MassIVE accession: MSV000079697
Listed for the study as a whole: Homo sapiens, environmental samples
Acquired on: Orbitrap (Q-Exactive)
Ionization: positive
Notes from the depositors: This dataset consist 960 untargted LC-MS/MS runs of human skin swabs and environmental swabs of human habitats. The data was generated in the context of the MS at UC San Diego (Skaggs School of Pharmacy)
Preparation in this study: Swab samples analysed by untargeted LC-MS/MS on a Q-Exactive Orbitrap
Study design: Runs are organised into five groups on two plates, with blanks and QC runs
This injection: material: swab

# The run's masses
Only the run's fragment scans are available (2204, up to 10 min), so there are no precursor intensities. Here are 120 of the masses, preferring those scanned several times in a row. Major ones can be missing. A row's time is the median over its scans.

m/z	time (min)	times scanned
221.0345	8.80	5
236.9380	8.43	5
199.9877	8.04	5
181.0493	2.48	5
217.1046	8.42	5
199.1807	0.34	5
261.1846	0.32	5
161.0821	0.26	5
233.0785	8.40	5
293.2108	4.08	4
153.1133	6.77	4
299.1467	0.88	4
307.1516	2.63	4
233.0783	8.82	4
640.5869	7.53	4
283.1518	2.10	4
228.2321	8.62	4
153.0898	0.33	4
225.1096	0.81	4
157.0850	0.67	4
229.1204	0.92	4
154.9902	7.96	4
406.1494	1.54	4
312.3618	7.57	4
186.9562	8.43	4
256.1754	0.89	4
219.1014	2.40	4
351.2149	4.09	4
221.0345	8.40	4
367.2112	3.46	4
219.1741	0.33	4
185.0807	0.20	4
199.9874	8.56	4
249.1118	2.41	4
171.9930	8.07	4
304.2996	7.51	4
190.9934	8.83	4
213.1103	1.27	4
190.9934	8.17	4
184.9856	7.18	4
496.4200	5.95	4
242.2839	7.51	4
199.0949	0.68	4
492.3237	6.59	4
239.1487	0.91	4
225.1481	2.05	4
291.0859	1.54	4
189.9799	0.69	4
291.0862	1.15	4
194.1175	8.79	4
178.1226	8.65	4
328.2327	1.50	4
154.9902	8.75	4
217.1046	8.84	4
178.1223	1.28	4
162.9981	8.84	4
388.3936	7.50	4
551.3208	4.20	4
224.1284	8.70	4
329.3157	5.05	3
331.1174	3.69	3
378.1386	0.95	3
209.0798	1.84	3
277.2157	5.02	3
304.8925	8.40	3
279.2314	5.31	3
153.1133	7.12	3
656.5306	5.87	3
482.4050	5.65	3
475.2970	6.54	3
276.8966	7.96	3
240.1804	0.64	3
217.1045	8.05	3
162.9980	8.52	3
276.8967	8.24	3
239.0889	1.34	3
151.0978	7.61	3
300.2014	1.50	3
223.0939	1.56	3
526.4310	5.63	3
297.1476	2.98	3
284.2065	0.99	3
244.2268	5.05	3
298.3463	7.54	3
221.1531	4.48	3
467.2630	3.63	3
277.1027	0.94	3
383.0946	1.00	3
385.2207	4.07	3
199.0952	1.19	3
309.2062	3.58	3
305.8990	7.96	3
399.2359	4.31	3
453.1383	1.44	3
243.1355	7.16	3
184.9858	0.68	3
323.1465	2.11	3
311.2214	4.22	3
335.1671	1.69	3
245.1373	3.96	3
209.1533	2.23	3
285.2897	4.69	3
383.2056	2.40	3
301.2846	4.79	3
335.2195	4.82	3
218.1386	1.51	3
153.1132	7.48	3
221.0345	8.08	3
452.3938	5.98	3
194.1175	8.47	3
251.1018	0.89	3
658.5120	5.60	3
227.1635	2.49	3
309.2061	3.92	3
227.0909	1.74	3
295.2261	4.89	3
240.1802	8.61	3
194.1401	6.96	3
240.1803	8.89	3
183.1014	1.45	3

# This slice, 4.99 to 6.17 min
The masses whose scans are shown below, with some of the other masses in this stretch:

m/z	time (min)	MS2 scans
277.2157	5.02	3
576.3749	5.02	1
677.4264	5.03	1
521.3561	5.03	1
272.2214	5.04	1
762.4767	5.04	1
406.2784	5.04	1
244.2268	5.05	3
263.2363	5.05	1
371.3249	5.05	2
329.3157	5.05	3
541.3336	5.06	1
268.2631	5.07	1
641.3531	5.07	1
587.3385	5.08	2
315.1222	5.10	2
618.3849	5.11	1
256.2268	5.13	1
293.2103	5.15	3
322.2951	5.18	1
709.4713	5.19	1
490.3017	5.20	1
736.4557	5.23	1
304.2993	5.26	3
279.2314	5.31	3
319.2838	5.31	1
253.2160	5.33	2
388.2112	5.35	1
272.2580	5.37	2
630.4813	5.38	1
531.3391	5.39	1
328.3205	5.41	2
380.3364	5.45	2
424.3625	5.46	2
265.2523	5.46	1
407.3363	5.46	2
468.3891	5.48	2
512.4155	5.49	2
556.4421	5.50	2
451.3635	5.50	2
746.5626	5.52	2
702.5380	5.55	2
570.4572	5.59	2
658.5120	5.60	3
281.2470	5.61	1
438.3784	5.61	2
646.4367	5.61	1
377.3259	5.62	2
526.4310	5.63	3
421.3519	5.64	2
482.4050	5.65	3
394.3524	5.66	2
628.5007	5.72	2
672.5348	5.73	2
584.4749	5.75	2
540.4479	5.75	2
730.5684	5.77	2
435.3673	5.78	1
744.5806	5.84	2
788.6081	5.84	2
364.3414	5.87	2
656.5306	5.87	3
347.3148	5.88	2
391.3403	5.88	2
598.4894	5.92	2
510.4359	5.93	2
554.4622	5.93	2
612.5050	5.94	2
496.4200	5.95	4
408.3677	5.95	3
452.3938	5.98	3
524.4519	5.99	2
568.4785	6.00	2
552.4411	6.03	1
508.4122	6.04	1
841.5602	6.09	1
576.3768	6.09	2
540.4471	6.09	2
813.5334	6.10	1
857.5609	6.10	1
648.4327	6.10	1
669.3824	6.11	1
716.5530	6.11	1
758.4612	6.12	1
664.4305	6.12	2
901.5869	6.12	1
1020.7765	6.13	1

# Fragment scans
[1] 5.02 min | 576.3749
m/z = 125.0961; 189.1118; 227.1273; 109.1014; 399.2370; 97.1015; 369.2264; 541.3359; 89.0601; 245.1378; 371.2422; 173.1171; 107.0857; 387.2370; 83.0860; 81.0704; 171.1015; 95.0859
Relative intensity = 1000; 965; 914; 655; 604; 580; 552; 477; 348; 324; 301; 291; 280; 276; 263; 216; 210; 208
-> Tentative composition C29H54NO10+.
Fragment ions: 81.0704: C6H9+; 83.0860: C6H11+; 89.0601: C4H9O2+; 95.0859: C7H11+; 97.1015: C7H13+; 107.0857: C8H11+; 109.1014: C8H13+; 125.0961: C8H13O+; 171.1015: C9H15O3+; 173.1171: C9H17O3+; 189.1118: C9H17O4+; 227.1273: C12H19O4+; 245.1378: C12H21O5+; 369.2264: C20H33O6+; 371.2422: C20H35O6+; 387.2370: C20H35O7+; 399.2370: C21H35O7+; 541.3359: C29H49O9+

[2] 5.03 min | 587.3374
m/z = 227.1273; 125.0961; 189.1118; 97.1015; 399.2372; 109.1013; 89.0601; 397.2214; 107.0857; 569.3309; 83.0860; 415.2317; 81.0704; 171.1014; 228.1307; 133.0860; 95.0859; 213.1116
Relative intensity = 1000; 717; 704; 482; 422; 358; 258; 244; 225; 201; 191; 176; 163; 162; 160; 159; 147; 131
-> Fragments with one fitting formula: 133.0860 C6H13O3+, 125.0961 C8H13O+, 109.1013 C8H13+, 107.0857 C8H11+, 97.1015 C7H13+, 95.0859 C7H11+, 89.0601 C4H9O2+, 83.0860 C6H11+, 81.0704 C6H9+. No confident formula. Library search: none.

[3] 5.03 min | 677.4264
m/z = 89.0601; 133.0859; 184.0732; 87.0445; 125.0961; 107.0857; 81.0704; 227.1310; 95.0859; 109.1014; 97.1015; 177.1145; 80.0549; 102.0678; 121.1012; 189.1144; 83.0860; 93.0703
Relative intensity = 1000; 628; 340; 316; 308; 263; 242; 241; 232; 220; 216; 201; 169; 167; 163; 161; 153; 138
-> Fragments with one fitting formula: 133.0859 C6H13O3+, 125.0961 C8H13O+, 121.1012 C9H13+, 109.1014 C8H13+, 107.0857 C8H11+, 97.1015 C7H13+, 95.0859 C7H11+, 93.0703 C7H9+, 89.0601 C4H9O2+, 87.0445 C4H7O2+, 83.0860 C6H11+, 81.0704 C6H9+. No confident formula. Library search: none.

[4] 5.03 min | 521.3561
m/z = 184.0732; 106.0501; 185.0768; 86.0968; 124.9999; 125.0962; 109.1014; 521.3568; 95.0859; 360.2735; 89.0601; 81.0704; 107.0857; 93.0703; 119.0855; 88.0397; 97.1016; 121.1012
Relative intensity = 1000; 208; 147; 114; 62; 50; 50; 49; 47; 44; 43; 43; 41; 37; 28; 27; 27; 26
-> Fragments with one fitting formula: 125.0962 C8H13O+, 106.0501 C3H8NO3+, 86.0968 C5H12N+. Candidate ion formulas, none certain: C29H49N2O6+, score 0.09. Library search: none.

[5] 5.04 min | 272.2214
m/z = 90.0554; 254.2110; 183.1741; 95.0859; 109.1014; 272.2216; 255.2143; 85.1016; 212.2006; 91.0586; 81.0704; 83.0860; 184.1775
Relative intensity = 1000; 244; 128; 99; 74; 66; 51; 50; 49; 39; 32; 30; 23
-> [M+H]+ of C15H29NO3; probably 2-(dodecanoylamino)propanoic acid, CCCCCCCCCCCC(=O)NC(C)C(=O)O or a near isomer.
Candidates for C15H29NO3 [M+H]+, with the chance of each: 2-(dodecanoylamino)propanoic acid, CCCCCCCCCCCC(=O)NC(C)C(=O)O: 0.40; N-Dodecanoyl-N-methylglycine, CCCCCCCCCCCC(=O)N(C)CC(=O)O: 0.17; other: 0.43
Fragment ions: 85.1016: C6H13+; 90.0554: C3H8NO2+; 95.0859: C7H11+; 109.1014: C8H13+; 183.1741: C12H23O+; 212.2006: C13H26NO+; 254.2110: C15H28NO2+; 272.2216: C15H30NO3+ (precursor)

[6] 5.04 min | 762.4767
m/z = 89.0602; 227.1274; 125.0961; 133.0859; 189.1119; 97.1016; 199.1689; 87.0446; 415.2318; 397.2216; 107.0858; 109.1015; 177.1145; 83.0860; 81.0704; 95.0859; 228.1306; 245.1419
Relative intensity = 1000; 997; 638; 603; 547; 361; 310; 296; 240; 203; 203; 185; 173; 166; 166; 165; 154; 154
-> Fragments with one fitting formula: 133.0859 C6H13O3+, 125.0961 C8H13O+, 109.1015 C8H13+, 107.0858 C8H11+, 97.1016 C7H13+, 95.0859 C7H11+, 89.0602 C4H9O2+, 87.0446 C4H7O2+, 83.0860 C6H11+, 81.0704 C6H9+. No confident formula. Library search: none.

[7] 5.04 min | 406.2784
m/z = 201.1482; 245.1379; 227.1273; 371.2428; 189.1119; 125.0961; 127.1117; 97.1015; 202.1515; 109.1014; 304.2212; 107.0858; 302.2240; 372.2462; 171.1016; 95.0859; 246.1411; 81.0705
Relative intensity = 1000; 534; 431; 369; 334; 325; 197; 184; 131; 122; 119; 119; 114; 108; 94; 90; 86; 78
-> Tentative composition C20H40NO7+.
Fragment ions: 81.0705: C6H9+; 95.0859: C7H11+; 97.1015: C7H13+; 107.0858: C8H11+; 109.1014: C8H13+; 125.0961: C8H13O+; 127.1117: C8H15O+; 171.1016: C9H15O3+; 189.1119: C9H17O4+; 201.1482: C11H21O3+; 245.1379: C12H21O5+; 371.2428: C20H35O6+

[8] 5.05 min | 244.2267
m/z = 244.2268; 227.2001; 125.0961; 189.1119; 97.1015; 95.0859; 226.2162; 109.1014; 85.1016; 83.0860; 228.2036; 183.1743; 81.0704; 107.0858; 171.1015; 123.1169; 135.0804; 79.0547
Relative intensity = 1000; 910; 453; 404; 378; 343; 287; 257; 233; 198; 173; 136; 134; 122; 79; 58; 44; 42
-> Tentatively N-lauroylethanolamine, CCCCCCCCCCCC(=O)NCCO or a related isomer (C14H29NO2, [M+H]+).
Fragment ions: 79.0547: C6H7+; 81.0704: C6H9+; 83.0860: C6H11+; 85.1016: C6H13+; 95.0859: C7H11+; 97.1015: C7H13+; 107.0858: C8H11+; 109.1014: C8H13+; 123.1169: C9H15+; 125.0961: C8H13O+; 183.1743: C12H23O+; 226.2162: C14H28NO+; 227.2001: C14H27O2+; 244.2268: C14H30NO2+ (precursor)

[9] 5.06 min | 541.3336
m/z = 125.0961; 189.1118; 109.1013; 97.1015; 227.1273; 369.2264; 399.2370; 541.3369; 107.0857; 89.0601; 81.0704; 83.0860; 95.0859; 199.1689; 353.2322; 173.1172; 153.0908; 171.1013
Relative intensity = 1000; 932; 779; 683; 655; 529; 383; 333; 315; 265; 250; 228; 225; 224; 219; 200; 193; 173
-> Tentative composition C27H50NaO9+. The call may need more than this one scan.
Candidates for C27H50O9 [M+Na]+, with the chance of each: CCCCCCCCC(CC(=O)O)OC(=O)CC(CCCCCCC)OC1OC(C)C(O)C(O)C1O (in silico): 0.09; CCCCCCCC(CC(=O)OC)OC(=O)CC(CCCCCCC)OC1OC(C)C(O)C(O)C1O (in silico): 0.03; other: 0.88
Fragment ions: 81.0704: C6H9+; 83.0860: C6H11+; 89.0601: C4H9O2+; 95.0859: C7H11+; 97.1015: C7H13+; 107.0857: C8H11+; 109.1013: C8H13+; 125.0961: C8H13O+; 153.0908: C9H13O2+; 171.1013: C9H15O3+; 173.1172: C9H17O3+; 189.1118: C9H17O4+; 199.1689: C12H23O2+; 227.1273: C12H19O4+; 353.2322: C20H33O5+; 541.3369: C27H50NaO9+ (precursor)

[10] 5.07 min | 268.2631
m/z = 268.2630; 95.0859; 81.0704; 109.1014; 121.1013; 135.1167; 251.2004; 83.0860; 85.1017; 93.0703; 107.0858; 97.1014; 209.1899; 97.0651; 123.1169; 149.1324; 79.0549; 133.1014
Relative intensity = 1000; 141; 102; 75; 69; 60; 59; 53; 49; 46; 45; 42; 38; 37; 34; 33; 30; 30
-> Tentative composition C17H34NO+. The call may need more than this one scan.
Fragment ions: 79.0549: C6H7+; 81.0704: C6H9+; 83.0860: C6H11+; 85.1017: C6H13+; 93.0703: C7H9+; 95.0859: C7H11+; 97.0651: C6H9O+; 97.1014: C7H13+; 107.0858: C8H11+; 109.1014: C8H13+; 121.1013: C9H13+; 123.1169: C9H15+; 133.1014: C10H13+; 135.1167: C10H15+; 209.1899: C14H25O+; 268.2630: C17H34NO+ (precursor)

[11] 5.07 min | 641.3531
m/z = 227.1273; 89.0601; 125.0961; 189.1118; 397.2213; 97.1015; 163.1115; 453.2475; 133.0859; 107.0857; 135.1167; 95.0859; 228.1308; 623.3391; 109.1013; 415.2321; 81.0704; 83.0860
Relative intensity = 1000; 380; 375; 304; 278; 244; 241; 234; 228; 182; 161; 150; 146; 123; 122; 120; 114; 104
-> C33H53O12+; most likely C33H52O12 as [M+H]+. No structure assigned.
Fragment ions: 81.0704: C6H9+; 83.0860: C6H11+; 89.0601: C4H9O2+; 95.0859: C7H11+; 97.1015: C7H13+; 107.0857: C8H11+; 109.1013: C8H13+; 125.0961: C8H13O+; 133.0859: C6H13O3+; 135.1167: C10H15+; 163.1115: C11H15O+; 189.1118: C9H17O4+; 227.1273: C12H19O4+; 397.2213: C21H33O7+; 415.2321: C21H35O8+; 453.2475: C24H37O8+

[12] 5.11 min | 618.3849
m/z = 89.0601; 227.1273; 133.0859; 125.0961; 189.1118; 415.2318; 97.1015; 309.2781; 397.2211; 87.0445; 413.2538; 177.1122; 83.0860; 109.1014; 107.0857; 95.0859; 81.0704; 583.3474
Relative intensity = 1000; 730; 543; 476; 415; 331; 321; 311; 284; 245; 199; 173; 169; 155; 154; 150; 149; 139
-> C31H56NO11+; most likely C31H52O11 as [M+NH4]+. No structure assigned.
Fragment ions: 81.0704: C6H9+; 83.0860: C6H11+; 87.0445: C4H7O2+; 89.0601: C4H9O2+; 95.0859: C7H11+; 97.1015: C7H13+; 107.0857: C8H11+; 109.1014: C8H13+; 125.0961: C8H13O+; 133.0859: C6H13O3+; 177.1122: C8H17O4+; 189.1118: C9H17O4+; 227.1273: C12H19O4+; 309.2781: C20H37O2+; 397.2211: C21H33O7+; 413.2538: C22H37O7+; 415.2318: C21H35O8+; 583.3474: C31H51O10+

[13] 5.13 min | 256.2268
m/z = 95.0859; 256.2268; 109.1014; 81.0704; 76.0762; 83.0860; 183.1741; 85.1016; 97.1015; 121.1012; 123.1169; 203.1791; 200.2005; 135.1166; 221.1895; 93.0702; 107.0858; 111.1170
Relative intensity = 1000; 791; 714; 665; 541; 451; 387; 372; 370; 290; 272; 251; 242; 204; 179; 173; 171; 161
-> The ion is C15H30NO2+.
Fragment ions: 81.0704: C6H9+; 83.0860: C6H11+; 85.1016: C6H13+; 93.0702: C7H9+; 95.0859: C7H11+; 97.1015: C7H13+; 107.0858: C8H11+; 109.1014: C8H13+; 111.1170: C8H15+; 121.1012: C9H13+; 123.1169: C9H15+; 135.1166: C10H15+; 183.1741: C12H23O+; 200.2005: C12H26NO+; 203.1791: C15H23+; 221.1895: C15H25O+; 256.2268: C15H30NO2+ (precursor)

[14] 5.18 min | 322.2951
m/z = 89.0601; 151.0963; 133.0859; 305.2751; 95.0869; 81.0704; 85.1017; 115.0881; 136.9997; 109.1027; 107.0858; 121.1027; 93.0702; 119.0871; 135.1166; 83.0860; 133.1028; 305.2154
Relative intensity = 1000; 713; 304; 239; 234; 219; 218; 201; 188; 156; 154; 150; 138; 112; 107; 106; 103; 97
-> C17H40NO4+; most likely C17H36O4 as [M+NH4]+. No structure assigned.
Candidates for C17H36O4 [M+NH4]+, with the chance of each: 2-[2-(2-undecoxyethoxy)ethoxy]ethanol, CCCCCCCCCCCOCCOCCOCCO: 0.47; other: 0.53
Fragment ions: 81.0704: C6H9+; 83.0860: C6H11+; 85.1017: C6H13+; 93.0702: C7H9+; 107.0858: C8H11+; 135.1166: C10H15+; 151.0963: C6H15O4+

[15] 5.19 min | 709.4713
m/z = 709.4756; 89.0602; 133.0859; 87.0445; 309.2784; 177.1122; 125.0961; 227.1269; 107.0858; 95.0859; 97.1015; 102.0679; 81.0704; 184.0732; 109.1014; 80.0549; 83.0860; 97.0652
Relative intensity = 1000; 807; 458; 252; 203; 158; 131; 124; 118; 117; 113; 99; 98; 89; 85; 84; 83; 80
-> C34H70NaO13+; most likely C34H70O13 as [M+Na]+. No structure assigned. This ion alone may not settle the call.
Fragment ions: 81.0704: C6H9+; 83.0860: C6H11+; 87.0445: C4H7O2+; 89.0602: C4H9O2+; 95.0859: C7H11+; 97.0652: C6H9O+; 97.1015: C7H13+; 107.0858: C8H11+; 109.1014: C8H13+; 125.0961: C8H13O+; 133.0859: C6H13O3+; 177.1122: C8H17O4+; 309.2784: C20H37O2+; 709.4756: C34H70NaO13+ (precursor)

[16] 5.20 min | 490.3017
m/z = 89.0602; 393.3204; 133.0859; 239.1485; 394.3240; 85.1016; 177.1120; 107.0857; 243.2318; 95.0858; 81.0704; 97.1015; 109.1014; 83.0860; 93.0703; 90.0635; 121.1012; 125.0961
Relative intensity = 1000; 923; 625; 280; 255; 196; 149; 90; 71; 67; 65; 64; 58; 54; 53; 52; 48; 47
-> C21H48NO9S+; most likely C21H44O9S as [M+NH4]+. No structure assigned.
Candidates for C21H44O9S [M+NH4]+, with the chance of each: CCCCCCCCCCCOCCOCCOCCOCCOCCOS(=O)(=O)O (in silico): 0.19; other: 0.81
Fragment ions: 81.0704: C6H9+; 83.0860: C6H11+; 85.1016: C6H13+; 89.0602: C4H9O2+; 93.0703: C7H9+; 95.0858: C7H11+; 97.1015: C7H13+; 107.0857: C8H11+; 109.1014: C8H13+; 121.1012: C9H13+; 125.0961: C8H13O+; 133.0859: C6H13O3+; 177.1120: C8H17O4+; 239.1485: C10H23O6+; 243.2318: C15H31O2+; 393.3204: C21H45O6+

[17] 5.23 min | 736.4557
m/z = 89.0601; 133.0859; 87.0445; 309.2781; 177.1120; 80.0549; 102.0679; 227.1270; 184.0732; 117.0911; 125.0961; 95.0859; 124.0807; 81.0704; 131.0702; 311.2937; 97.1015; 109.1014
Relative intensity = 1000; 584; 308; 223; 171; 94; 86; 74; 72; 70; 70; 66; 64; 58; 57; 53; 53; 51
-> Fragments with one fitting formula: 133.0859 C6H13O3+, 131.0702 C6H11O3+, 125.0961 C8H13O+, 117.0911 C6H13O2+, 109.1014 C8H13+, 97.1015 C7H13+, 95.0859 C7H11+, 89.0601 C4H9O2+, 87.0445 C4H7O2+, 81.0704 C6H9+. No confident formula. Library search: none.

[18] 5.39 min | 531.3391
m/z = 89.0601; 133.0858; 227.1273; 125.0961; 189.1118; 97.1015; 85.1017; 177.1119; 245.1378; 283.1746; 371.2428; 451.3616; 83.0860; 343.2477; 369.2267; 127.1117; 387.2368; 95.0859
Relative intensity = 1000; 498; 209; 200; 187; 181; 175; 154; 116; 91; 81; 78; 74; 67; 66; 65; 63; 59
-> Fragments with one fitting formula: 133.0858 C6H13O3+, 127.1117 C8H15O+, 125.0961 C8H13O+, 97.1015 C7H13+, 95.0859 C7H11+, 89.0601 C4H9O2+, 85.1017 C6H13+, 83.0860 C6H11+. No confident formula. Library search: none.

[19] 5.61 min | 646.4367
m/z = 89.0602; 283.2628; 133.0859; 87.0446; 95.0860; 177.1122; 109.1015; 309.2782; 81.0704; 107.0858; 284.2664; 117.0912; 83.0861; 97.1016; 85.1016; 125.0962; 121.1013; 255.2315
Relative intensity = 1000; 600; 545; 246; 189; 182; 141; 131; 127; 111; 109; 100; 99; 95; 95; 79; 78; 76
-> Tentative composition C30H64NO13+. The call may need more than this one scan.
Candidates for C30H60O13 [M+NH4]+, with the chance of each: CCCCCCCC(=O)OCCOCCOCCOCCOCCOCCOCCOCCOCCOCCOCCO: 0.38; CCCCC(CC)C(=O)OCCOCCOCCOCCOCCOCCOCCOCCOCCOCCOCCO: 0.04; other: 0.58
Fragment ions: 81.0704: C6H9+; 83.0861: C6H11+; 85.1016: C6H13+; 87.0446: C4H7O2+; 89.0602: C4H9O2+; 95.0860: C7H11+; 97.1016: C7H13+; 107.0858: C8H11+; 109.1015: C8H13+; 117.0912: C6H13O2+; 121.1013: C9H13+; 125.0962: C8H13O+; 133.0859: C6H13O3+; 177.1122: C8H17O4+; 255.2315: C16H31O2+; 283.2628: C18H35O2+; 309.2782: C20H37O2+

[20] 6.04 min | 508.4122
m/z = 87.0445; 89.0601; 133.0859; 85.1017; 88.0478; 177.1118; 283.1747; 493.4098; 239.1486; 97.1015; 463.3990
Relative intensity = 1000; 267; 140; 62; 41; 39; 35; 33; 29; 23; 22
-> Fragments with one fitting formula: 133.0859 C6H13O3+, 89.0601 C4H9O2+, 87.0445 C4H7O2+, 85.1017 C6H13+. No confident formula. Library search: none.

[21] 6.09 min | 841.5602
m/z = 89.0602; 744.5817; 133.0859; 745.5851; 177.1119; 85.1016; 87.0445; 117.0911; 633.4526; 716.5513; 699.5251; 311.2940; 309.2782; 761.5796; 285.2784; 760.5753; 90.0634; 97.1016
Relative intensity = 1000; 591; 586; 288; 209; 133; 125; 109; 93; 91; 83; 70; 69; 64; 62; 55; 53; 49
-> Fragments with one fitting formula: 133.0859 C6H13O3+, 117.0911 C6H13O2+, 89.0602 C4H9O2+, 87.0445 C4H7O2+, 85.1016 C6H13+. No confident formula. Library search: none.

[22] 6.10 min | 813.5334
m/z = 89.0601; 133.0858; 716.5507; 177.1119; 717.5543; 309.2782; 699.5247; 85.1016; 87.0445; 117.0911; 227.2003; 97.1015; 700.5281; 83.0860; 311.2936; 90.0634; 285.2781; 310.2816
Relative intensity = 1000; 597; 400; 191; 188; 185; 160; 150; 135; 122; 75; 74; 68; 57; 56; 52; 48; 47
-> Fragments with one fitting formula: 133.0858 C6H13O3+, 117.0911 C6H13O2+, 97.1015 C7H13+, 89.0601 C4H9O2+, 87.0445 C4H7O2+, 85.1016 C6H13+, 83.0860 C6H11+. No confident formula. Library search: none.

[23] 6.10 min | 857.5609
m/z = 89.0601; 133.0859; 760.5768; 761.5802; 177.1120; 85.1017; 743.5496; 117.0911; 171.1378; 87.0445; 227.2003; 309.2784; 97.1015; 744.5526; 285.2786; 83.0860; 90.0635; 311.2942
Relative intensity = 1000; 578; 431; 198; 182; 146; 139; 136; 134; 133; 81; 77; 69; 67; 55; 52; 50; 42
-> Fragments with one fitting formula: 133.0859 C6H13O3+, 117.0911 C6H13O2+, 97.1015 C7H13+, 89.0601 C4H9O2+, 87.0445 C4H7O2+, 85.1017 C6H13+, 83.0860 C6H11+. No confident formula. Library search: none.

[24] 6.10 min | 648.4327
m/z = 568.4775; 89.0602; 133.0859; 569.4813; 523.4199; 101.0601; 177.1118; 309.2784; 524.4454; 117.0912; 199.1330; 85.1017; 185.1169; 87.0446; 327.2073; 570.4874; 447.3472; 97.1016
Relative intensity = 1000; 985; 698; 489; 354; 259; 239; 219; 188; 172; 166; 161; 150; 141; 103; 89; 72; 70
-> Tentative composition C33H62NO11+. The call may need more than this one scan.
Fragment ions: 85.1017: C6H13+; 87.0446: C4H7O2+; 89.0602: C4H9O2+; 97.1016: C7H13+; 101.0601: C5H9O2+; 117.0912: C6H13O2+; 133.0859: C6H13O3+; 177.1118: C8H17O4+; 185.1169: C10H17O3+; 199.1330: C11H19O3+; 309.2784: C20H37O2+; 523.4199: C28H59O8+

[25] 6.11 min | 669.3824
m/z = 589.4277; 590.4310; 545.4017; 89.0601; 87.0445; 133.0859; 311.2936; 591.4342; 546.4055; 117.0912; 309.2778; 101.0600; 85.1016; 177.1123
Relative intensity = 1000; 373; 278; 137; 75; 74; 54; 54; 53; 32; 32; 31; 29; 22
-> Tentatively CCCCCCCCCCCCCCOCCOCCOCCOCCOCCOCCOCCOCCOS(=O)(=O)O or a related isomer (C30H62O12S, [M+Na]+).
Fragment ions: 87.0445: C4H7O2+; 89.0601: C4H9O2+; 133.0859: C6H13O3+; 311.2936: C20H39O2+; 545.4017: C28H58NaO8+; 589.4277: C30H62NaO9+

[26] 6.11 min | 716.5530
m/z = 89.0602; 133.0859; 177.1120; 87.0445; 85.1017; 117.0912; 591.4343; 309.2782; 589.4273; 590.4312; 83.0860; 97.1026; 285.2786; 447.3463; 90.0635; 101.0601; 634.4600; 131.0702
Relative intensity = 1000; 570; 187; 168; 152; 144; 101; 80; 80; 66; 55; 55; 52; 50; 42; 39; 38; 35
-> Tentatively CCCCCCCCCCCCCCOCCOCCOCCOCCOCCOCCOCCOCCOCCOCCOCCO or a related isomer (C36H74O12, [M+NH4]+). Class: Organooxygen compounds.
Fragment ions: 83.0860: C6H11+; 85.1017: C6H13+; 87.0445: C4H7O2+; 89.0602: C4H9O2+; 117.0912: C6H13O2+; 133.0859: C6H13O3+; 177.1120: C8H17O4+; 285.2786: C18H37O2+; 309.2782: C20H37O2+

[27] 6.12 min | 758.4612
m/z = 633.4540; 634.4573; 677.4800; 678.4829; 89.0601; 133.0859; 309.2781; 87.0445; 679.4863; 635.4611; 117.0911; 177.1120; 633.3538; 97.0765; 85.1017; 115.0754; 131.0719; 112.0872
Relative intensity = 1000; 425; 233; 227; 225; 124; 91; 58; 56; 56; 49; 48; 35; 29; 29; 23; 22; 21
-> Fragments with one fitting formula: 133.0859 C6H13O3+, 89.0601 C4H9O2+, 87.0445 C4H7O2+. No confident formula. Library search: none.

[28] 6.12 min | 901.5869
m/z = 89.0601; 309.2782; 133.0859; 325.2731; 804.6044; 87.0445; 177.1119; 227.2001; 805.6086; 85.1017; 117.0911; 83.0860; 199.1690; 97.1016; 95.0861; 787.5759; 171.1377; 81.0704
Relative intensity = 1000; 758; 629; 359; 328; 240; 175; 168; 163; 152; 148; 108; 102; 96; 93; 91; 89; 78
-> Fragments with one fitting formula: 133.0859 C6H13O3+, 117.0911 C6H13O2+, 97.1016 C7H13+, 95.0861 C7H11+, 89.0601 C4H9O2+, 87.0445 C4H7O2+, 85.1017 C6H13+, 83.0860 C6H11+, 81.0704 C6H9+. No confident formula. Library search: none.

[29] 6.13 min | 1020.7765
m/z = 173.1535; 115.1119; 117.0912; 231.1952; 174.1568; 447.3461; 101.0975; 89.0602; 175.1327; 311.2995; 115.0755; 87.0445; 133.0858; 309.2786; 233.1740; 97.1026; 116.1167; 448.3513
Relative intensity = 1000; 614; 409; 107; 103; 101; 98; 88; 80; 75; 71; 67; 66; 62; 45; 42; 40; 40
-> Tentative composition C52H110NO17+.
Candidates for C52H106O17 [M+NH4]+, with the chance of each: CCCCOCC(C)OCC(C)OCC(C)OCC(C)OCC(C)OCC(C)OCC(C)OCC(C)OCC(C)OCC(C)OCC(C)OCC(C)OCC(C)OCC(C)OCC(C)OCC(C)O: 0.48; other: 0.52
Fragment ions: 87.0445: C4H7O2+; 89.0602: C4H9O2+; 115.0755: C6H11O2+; 115.1119: C7H15O+; 117.0912: C6H13O2+; 133.0858: C6H13O3+; 173.1535: C10H21O2+; 175.1327: C9H19O3+; 231.1952: C13H27O3+; 309.2786: C20H37O2+; 447.3461: C28H47O4+

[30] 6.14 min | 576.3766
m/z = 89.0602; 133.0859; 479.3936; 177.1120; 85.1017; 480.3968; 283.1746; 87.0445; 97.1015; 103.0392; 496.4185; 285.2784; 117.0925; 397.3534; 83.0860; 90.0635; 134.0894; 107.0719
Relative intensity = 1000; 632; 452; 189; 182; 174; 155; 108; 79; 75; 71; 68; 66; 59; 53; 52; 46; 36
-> Tentatively CCCCCCCCCCCCCCOCCOCCOCCOCCOCCOCCOS(=O)(=O)O or a related isomer (C26H54O10S, [M+NH4]+).
Fragment ions: 83.0860: C6H11+; 85.1017: C6H13+; 87.0445: C4H7O2+; 89.0602: C4H9O2+; 97.1015: C7H13+; 103.0392: C4H7O3+; 133.0859: C6H13O3+; 177.1120: C8H17O4+; 283.1746: C12H27O7+; 285.2784: C18H37O2+; 479.3936: C26H55O7+

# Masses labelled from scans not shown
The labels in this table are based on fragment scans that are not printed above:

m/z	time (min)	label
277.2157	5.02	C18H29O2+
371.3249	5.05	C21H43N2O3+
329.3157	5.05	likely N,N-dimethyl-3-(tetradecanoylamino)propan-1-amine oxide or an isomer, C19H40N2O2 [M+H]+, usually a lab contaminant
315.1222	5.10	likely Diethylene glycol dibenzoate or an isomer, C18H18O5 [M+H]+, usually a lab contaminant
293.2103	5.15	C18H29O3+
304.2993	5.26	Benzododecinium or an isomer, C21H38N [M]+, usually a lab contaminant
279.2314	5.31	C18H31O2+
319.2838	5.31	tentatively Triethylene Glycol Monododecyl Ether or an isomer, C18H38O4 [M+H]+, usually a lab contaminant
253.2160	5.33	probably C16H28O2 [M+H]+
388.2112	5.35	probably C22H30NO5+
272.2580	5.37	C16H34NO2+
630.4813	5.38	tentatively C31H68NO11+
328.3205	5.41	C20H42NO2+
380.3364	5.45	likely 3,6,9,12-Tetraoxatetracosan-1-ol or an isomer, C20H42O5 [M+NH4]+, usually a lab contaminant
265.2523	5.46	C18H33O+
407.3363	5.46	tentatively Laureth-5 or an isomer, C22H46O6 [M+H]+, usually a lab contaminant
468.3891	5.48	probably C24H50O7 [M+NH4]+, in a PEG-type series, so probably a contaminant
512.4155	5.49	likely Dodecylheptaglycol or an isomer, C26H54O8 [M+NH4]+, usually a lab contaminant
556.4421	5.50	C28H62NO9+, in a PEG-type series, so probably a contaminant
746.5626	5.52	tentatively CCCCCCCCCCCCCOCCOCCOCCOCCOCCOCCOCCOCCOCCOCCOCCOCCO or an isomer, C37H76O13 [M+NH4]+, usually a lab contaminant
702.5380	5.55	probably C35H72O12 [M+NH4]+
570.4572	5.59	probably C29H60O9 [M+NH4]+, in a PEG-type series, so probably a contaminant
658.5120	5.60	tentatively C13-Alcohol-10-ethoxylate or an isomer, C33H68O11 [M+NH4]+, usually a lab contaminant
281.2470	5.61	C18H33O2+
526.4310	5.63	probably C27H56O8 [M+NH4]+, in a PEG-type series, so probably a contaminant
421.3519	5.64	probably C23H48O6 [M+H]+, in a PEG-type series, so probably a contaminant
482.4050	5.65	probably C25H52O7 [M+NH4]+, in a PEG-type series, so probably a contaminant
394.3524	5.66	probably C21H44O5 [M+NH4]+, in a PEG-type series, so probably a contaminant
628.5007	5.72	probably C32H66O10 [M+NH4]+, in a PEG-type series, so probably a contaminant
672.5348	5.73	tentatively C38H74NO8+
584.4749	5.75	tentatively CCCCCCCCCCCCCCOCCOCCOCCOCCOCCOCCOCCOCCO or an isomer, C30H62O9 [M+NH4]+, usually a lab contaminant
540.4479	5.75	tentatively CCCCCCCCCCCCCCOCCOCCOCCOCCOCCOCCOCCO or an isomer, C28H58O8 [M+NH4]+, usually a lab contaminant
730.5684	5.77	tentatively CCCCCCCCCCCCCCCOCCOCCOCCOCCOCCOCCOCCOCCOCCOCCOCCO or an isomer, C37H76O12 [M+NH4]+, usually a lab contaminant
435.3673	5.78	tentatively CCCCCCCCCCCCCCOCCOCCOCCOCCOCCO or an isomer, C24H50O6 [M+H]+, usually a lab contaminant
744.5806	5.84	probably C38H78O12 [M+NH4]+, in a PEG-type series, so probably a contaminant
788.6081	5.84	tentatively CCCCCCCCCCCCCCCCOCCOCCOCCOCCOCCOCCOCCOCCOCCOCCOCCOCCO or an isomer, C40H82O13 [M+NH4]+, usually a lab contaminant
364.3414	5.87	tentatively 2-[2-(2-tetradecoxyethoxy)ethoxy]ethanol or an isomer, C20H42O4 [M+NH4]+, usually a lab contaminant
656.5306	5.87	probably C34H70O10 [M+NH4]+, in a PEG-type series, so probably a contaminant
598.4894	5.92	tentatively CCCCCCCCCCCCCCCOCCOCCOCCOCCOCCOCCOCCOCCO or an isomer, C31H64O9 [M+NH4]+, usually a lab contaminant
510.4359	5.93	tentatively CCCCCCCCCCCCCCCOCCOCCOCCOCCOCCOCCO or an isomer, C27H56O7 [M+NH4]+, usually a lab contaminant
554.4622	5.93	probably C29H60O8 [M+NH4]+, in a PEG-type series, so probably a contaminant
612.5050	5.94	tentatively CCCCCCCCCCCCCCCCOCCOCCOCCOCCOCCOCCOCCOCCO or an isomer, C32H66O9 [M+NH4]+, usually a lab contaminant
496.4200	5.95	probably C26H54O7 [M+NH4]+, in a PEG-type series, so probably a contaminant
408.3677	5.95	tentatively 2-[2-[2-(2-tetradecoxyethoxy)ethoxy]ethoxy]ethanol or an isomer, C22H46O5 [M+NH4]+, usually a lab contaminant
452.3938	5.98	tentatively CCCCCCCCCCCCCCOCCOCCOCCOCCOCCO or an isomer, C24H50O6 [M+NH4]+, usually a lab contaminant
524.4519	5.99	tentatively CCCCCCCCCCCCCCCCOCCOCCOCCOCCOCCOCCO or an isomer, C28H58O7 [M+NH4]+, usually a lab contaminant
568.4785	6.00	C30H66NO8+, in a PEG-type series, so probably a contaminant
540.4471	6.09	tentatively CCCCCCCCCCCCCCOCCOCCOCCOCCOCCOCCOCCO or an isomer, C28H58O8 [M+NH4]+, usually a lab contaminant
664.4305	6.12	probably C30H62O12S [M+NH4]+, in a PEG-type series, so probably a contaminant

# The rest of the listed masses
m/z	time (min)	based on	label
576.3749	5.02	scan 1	tentatively C29H54NO10+
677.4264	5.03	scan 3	no label
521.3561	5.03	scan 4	no label
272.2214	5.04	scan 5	likely 2-(dodecanoylamino)propanoic acid or an isomer, C15H29NO3 [M+H]+
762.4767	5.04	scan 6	no label
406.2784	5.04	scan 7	tentatively C20H40NO7+
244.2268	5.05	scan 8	tentatively N-lauroylethanolamine or an isomer, C14H29NO2 [M+H]+
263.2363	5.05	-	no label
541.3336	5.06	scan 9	tentatively C27H50NaO9+
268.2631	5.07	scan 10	tentatively C17H34NO+
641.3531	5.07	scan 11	probably C33H52O12 [M+H]+
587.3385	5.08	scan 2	no label
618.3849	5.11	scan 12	probably C31H52O11 [M+NH4]+
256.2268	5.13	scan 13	C15H30NO2+
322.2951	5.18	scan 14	probably C17H36O4 [M+NH4]+
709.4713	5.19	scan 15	probably C34H70O13 [M+Na]+
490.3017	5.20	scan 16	probably C21H44O9S [M+NH4]+
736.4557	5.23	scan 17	no label
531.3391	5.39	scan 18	no label
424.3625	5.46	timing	probably [M+NH4]+ of the molecule that gives 407.3363 (tentatively Laureth-5 or an isomer), usually a lab contaminant
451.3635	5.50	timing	probably [M+H]+ of the molecule that gives 468.3891 (C24H50O7), in a PEG-type series, so probably a contaminant
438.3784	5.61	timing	probably [M+NH4]+ of the molecule that gives 421.3519 (C23H48O6), in a PEG-type series, so probably a contaminant
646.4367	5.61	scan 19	tentatively C30H64NO13+
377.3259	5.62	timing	probably [M+H]+ of the molecule that gives 394.3524 (C21H44O5), in a PEG-type series, so probably a contaminant
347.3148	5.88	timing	probably [M+H]+ of the molecule that gives 364.3414 (tentatively 2-[2-(2-tetradecoxyethoxy)ethoxy]ethanol or an isomer), usually a lab contaminant
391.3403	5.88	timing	probably [M+H]+ of the molecule that gives 408.3677 (C22H46O5), usually a lab contaminant
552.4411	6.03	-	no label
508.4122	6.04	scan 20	no label
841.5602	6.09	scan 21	no label
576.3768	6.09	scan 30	tentatively CCCCCCCCCCCCCCOCCOCCOCCOCCOCCOCCOS(=O)(=O)O or an isomer, C26H54O10S [M+NH4]+, usually a lab contaminant
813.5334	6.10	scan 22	no label
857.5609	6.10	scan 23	no label
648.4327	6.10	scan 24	tentatively C33H62NO11+
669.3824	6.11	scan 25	tentatively CCCCCCCCCCCCCCOCCOCCOCCOCCOCCOCCOCCOCCOS(=O)(=O)O or an isomer, C30H62O12S [M+Na]+, usually a lab contaminant
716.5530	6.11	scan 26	tentatively CCCCCCCCCCCCCCOCCOCCOCCOCCOCCOCCOCCOCCOCCOCCOCCO or an isomer, C36H74O12 [M+NH4]+, usually a lab contaminant
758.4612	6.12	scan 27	no label
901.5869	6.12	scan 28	no label
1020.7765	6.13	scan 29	tentatively C52H110NO17+

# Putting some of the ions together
- At 5.46 min, 2 masses probably come from one molecule, tentatively Laureth-5 or an isomer (C22H46O6), usually a lab contaminant: 407.3363 [M+H]+ and 424.3625 [M+NH4]+.
- At 5.48 min, 2 masses probably come from one molecule, C24H50O7, in a PEG-type series, so probably a contaminant: 468.3891 [M+NH4]+ and 451.3635 [M+H]+.
- At 5.64 min, 2 masses probably come from one molecule, C23H48O6, in a PEG-type series, so probably a contaminant: 421.3519 [M+H]+ and 438.3784 [M+NH4]+.
- At 5.66 min, 2 masses probably come from one molecule, C21H44O5, in a PEG-type series, so probably a contaminant: 394.3524 [M+NH4]+ and 377.3259 [M+H]+.
- At 5.87 min, 2 masses probably come from one molecule, tentatively 2-[2-(2-tetradecoxyethoxy)ethoxy]ethanol or an isomer (C20H42O4), usually a lab contaminant: 364.3414 [M+NH4]+ and 347.3148 [M+H]+.
- At 5.95 min, 2 masses probably come from one molecule, tentatively 2-[2-[2-(2-tetradecoxyethoxy)ethoxy]ethoxy]ethanol or an isomer (C22H46O5), usually a lab contaminant: 408.3677 [M+NH4]+ and 391.3403 [M+H]+.